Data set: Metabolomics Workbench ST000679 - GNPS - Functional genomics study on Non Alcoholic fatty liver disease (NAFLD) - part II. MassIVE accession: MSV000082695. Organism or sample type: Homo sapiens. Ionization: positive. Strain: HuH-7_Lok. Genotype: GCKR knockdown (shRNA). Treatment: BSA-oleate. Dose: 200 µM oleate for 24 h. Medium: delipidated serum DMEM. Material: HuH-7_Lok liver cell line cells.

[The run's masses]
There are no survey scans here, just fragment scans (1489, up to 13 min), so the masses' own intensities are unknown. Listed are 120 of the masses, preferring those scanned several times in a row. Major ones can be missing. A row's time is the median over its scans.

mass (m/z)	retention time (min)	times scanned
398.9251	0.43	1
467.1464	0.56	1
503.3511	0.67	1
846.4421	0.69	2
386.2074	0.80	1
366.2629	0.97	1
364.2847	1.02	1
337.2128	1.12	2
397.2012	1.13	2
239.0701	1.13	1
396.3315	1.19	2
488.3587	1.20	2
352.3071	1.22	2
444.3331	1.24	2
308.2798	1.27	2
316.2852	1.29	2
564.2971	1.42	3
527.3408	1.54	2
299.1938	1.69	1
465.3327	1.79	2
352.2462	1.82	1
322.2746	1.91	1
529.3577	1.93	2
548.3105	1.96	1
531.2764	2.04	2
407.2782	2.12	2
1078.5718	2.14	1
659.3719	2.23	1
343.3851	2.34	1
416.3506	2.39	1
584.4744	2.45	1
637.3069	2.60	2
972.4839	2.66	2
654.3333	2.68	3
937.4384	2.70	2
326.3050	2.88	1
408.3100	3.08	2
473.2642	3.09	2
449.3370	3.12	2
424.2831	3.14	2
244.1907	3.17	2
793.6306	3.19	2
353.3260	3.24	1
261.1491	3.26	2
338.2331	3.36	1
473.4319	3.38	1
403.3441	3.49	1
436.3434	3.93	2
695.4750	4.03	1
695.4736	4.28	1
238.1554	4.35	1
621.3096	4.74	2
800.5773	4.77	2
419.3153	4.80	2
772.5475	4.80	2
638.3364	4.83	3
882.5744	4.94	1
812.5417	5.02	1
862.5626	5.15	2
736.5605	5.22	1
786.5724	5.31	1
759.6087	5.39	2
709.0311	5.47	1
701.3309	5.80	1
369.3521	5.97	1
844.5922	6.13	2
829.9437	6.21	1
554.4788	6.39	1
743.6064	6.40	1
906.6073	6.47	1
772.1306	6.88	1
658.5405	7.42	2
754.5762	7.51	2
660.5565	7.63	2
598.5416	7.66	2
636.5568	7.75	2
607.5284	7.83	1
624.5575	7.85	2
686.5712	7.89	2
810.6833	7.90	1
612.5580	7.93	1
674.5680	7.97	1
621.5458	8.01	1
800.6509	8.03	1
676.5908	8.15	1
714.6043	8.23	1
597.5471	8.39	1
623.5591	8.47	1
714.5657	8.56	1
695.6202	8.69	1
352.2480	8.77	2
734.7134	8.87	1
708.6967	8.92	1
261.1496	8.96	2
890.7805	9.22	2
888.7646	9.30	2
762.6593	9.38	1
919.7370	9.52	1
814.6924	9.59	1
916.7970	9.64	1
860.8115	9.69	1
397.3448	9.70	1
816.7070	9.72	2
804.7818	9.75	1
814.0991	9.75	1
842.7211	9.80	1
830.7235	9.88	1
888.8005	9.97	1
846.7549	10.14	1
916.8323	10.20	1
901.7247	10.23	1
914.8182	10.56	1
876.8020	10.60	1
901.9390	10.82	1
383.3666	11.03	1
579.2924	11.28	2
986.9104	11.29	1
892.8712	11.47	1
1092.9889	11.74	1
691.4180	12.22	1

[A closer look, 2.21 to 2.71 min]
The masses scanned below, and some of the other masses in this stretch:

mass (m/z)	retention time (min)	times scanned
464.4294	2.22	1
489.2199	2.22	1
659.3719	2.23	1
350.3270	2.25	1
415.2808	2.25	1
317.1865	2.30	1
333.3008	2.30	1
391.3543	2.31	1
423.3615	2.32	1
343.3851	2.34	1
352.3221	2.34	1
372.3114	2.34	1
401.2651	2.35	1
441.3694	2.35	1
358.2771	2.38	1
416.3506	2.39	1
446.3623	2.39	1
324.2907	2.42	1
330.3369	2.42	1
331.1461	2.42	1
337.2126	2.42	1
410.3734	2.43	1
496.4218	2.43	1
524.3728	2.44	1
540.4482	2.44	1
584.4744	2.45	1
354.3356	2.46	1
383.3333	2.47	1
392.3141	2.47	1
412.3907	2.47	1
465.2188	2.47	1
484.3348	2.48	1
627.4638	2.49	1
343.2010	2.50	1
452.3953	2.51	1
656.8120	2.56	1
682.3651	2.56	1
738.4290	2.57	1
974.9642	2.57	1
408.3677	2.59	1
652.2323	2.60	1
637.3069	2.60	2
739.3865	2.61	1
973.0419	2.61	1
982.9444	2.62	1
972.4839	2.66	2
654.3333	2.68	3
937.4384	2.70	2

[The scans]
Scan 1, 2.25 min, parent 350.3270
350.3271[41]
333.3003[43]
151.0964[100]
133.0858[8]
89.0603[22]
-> Tentatively 2-[2-(2-tridecoxyethoxy)ethoxy]ethanol, CCCCCCCCCCCCCOCCOCCOCCO or a related isomer (C19H40O4, [M+NH4]+). Estimated probability 0.51. Class: Organooxygen compounds.
Peaks:
m/z 151.0964 C6H15O4+
m/z 333.3003 C19H41O4+
m/z 350.3271 precursor

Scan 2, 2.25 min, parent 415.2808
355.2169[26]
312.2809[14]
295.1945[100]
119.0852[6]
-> Low-mass fragments fit 119.0852 C9H11+. Ranked ion formulas (unconfirmed): C21H39N2O6+, score 0.18. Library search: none.

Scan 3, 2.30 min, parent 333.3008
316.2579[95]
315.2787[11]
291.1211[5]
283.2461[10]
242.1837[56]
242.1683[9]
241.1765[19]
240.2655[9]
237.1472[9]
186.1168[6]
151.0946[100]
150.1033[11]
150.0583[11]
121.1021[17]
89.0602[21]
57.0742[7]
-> Appears at about the same time as scan 1, and the two masses fit one molecule, C19H40O4, as [M+NH4]+ there and [M+H]+ here. From this scan alone: Low-mass fragments fit 121.1021 C9H13+, 89.0602 C4H9O2+. Commonly read as 89.0602 (polyethylene glycol unit), though other structures fit. No formula scored well. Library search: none.

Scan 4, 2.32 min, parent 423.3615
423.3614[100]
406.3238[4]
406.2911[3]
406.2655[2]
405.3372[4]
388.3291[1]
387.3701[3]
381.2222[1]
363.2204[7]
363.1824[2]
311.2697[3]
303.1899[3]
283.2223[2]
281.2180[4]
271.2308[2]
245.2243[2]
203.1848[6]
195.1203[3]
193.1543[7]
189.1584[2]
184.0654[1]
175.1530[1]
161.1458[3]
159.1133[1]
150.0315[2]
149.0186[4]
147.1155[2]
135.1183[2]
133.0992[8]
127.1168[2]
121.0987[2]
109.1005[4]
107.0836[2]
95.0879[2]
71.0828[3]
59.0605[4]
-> Tentative composition C30H47O+.

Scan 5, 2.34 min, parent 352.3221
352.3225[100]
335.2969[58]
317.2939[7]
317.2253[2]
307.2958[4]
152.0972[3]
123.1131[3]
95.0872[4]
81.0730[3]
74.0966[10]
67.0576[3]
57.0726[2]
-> Neutral losses: NH3 to 335.2969. Low-mass fragments fit 74.0966 C4H12N+. No formula scored well. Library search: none.

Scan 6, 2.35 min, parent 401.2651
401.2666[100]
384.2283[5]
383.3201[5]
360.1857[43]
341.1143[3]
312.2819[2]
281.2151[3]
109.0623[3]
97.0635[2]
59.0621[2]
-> Tentative composition C23H38NaO4+. Another ion of the same compound would help confirm this.

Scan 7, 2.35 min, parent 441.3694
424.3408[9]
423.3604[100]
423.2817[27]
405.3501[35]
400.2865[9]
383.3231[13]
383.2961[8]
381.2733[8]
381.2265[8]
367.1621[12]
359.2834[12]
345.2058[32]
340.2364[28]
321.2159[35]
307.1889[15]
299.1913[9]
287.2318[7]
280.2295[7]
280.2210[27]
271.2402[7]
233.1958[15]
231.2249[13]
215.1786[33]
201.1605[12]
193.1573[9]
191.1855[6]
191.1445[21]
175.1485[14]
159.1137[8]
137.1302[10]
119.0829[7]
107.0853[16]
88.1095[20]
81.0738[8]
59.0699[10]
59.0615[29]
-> Neutral losses: H2O to 423.3604, 2 H2O to 405.3501. Low-mass fragments fit 107.0853 C8H11+, 59.0615 C2H7N2+. No formula scored well. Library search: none.

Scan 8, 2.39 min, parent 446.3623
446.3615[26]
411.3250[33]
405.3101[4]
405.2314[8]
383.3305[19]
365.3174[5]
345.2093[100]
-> Likely formula C28H44O3 ([M+NH4]+, ion C28H48NO3+). Much of the strong signal is not assigned to this ion.

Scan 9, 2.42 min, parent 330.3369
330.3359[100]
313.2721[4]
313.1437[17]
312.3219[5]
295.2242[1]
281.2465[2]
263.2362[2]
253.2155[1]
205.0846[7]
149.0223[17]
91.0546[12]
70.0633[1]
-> Tentative composition C20H44NO2+.

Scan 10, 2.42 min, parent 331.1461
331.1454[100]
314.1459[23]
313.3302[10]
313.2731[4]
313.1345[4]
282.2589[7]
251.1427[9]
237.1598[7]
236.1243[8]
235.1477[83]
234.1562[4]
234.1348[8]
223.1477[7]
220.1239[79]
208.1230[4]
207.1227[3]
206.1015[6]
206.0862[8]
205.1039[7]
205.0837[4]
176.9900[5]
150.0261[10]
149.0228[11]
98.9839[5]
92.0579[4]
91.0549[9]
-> Low-mass fragments fit 91.0549 C7H7+. Ranked ion formulas (unconfirmed): C18H23N2O2S+, score 0.08. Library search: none.

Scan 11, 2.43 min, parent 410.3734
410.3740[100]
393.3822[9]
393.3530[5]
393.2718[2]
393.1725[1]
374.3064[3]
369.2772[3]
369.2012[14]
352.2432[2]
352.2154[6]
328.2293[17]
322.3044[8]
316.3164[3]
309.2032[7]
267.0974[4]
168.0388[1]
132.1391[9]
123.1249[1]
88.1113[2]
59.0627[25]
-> Low-mass fragments fit 132.1391 C7H18NO+, 88.1113 C5H14N+. No formula scored well. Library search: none.

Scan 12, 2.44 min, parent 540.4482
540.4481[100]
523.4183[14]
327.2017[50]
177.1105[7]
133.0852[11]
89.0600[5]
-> Likely formula C28H58O8 ([M+NH4]+, ion C28H62NO8+). Estimated probability 0.87.
Ranked candidates for C28H58O8 [M+NH4]+:
CCCCCCCCCCCCCCOCCOCCOCCOCCOCCOCCOCCO, p=0.26
CCCCCCCCCCCCC(C)OCCOCCOCCOCCOCCOCCOCCO (in silico), p=0.06
not listed, p=0.68
Peaks:
m/z 327.2017 C14H31O8+
m/z 523.4183 C28H59O8+
m/z 540.4481 precursor

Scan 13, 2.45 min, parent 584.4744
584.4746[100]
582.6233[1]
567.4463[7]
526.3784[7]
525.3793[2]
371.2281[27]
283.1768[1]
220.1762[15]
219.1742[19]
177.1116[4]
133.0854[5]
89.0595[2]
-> [M+NH4]+ of C30H62O9; probably CCCCCCCCCCCCCCOCCOCCOCCOCCOCCOCCOCCOCCO or a near isomer. Estimated probability 0.73. Class: Organooxygen compounds.
Peaks:
m/z 89.0595 C4H9O2+
m/z 133.0854 C6H13O3+
m/z 177.1116 C8H17O4+
m/z 219.1742 C15H23O+
m/z 283.1768 C12H27O7+
m/z 371.2281 C16H35O9+
m/z 567.4463 C30H63O9+
m/z 584.4746 precursor

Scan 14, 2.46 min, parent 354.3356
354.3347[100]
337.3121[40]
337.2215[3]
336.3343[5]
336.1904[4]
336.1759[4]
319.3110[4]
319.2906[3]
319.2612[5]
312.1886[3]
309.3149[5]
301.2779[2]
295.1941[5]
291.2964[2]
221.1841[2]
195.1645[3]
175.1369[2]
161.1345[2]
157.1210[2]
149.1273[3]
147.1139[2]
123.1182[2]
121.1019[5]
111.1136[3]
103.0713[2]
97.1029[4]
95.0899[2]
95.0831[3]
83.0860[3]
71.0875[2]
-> Tentative composition C22H44NO2+. Estimated probability 0.84.
Peaks:
m/z 83.0860 C6H11+
m/z 121.1019 C9H13+
m/z 157.1210 C9H17O2+
m/z 309.3149 C21H41O+
m/z 337.3121 C22H41O2+
m/z 354.3347 precursor

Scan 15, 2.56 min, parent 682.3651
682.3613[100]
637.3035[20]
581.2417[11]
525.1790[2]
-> Neutral losses: C2H7N to 637.3035. Ranked ion formulas (unconfirmed): C31H56NO15+, score 0.20. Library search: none.

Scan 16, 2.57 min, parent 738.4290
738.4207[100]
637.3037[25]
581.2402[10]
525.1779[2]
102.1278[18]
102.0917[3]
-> Low-mass fragments fit 102.1278 C6H16N+. Ranked ion formulas (unconfirmed): C35H64NO15+, score 0.41. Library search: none.

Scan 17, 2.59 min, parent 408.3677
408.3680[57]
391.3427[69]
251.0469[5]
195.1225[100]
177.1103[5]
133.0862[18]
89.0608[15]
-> Tentatively 2-[2-[2-(2-tetradecoxyethoxy)ethoxy]ethoxy]ethanol, CCCCCCCCCCCCCCOCCOCCOCCOCCO or a related isomer (C22H46O5, [M+NH4]+). Estimated probability 0.51. Class: Organooxygen compounds.
Peaks:
m/z 195.1225 C8H19O5+
m/z 391.3427 C22H47O5+
m/z 408.3680 precursor

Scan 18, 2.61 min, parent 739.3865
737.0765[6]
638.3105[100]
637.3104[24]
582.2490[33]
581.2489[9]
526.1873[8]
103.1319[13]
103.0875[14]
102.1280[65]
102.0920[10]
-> Low-mass fragments fit 103.0875 C4H11N2O+, 102.1280 C6H16N+, 102.0920 C5H12NO+. No formula scored well. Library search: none.

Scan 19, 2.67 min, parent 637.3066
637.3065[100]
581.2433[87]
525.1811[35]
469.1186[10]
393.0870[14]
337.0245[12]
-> Tentative composition C33H51O8P2+. Another ion of the same compound would help confirm this. Estimated probability 0.76.
Peaks:
m/z 393.0870 C15H23O8P2+
m/z 469.1186 C21H27O8P2+
m/z 525.1811 C25H35O8P2+
m/z 581.2433 C29H43O8P2+
m/z 637.3065 precursor

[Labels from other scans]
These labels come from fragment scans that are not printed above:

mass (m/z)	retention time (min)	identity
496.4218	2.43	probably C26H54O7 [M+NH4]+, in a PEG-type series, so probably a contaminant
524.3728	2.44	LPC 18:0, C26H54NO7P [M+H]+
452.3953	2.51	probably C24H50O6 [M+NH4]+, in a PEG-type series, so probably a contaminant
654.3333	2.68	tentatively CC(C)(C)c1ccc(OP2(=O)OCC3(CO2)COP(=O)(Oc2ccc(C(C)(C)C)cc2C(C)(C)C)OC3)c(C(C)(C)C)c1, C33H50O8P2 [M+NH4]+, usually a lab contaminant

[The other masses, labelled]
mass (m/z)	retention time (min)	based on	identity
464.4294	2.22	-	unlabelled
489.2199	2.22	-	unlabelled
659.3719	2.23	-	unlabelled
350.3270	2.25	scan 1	tentatively 2-[2-(2-tridecoxyethoxy)ethoxy]ethanol or an isomer, C19H40O4 [M+NH4]+, usually a lab contaminant
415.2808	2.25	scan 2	unlabelled
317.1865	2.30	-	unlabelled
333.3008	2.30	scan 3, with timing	probably [M+H]+ of the molecule that gives 350.3270 (tentatively 2-[2-(2-tridecoxyethoxy)ethoxy]ethanol or an isomer), usually a lab contaminant
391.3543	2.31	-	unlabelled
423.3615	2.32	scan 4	tentatively C30H47O+
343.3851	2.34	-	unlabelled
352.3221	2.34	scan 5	unlabelled
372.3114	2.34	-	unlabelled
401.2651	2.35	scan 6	tentatively C23H38NaO4+
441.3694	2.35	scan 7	unlabelled
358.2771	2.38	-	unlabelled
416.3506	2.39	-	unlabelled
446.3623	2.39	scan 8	probably C28H44O3 [M+NH4]+ (the spectrum may be mixed)
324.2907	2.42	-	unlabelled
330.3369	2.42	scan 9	tentatively C20H44NO2+
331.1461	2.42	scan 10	unlabelled
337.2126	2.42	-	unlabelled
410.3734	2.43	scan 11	unlabelled
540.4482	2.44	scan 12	probably C28H58O8 [M+NH4]+, in a PEG-type series, so probably a contaminant
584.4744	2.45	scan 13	likely CCCCCCCCCCCCCCOCCOCCOCCOCCOCCOCCOCCOCCO or an isomer, C30H62O9 [M+NH4]+, usually a lab contaminant
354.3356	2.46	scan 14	tentatively C22H44NO2+
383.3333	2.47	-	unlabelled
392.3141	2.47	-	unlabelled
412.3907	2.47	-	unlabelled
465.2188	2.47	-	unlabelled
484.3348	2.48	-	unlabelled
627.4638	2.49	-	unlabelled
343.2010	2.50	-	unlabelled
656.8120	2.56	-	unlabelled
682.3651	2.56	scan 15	unlabelled
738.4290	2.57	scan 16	unlabelled
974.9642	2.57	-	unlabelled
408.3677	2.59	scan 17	tentatively 2-[2-[2-(2-tetradecoxyethoxy)ethoxy]ethoxy]ethanol or an isomer, C22H46O5 [M+NH4]+, usually a lab contaminant
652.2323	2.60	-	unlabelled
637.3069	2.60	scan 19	tentatively C33H51O8P2+
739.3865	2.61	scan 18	unlabelled
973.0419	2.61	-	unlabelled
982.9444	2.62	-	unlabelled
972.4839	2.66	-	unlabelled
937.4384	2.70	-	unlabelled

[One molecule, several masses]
- At 2.25 min, 2 masses probably come from one molecule, tentatively 2-[2-(2-tridecoxyethoxy)ethoxy]ethanol or an isomer (C19H40O4), usually a lab contaminant: 350.3270 [M+NH4]+ and 333.3008 [M+H]+.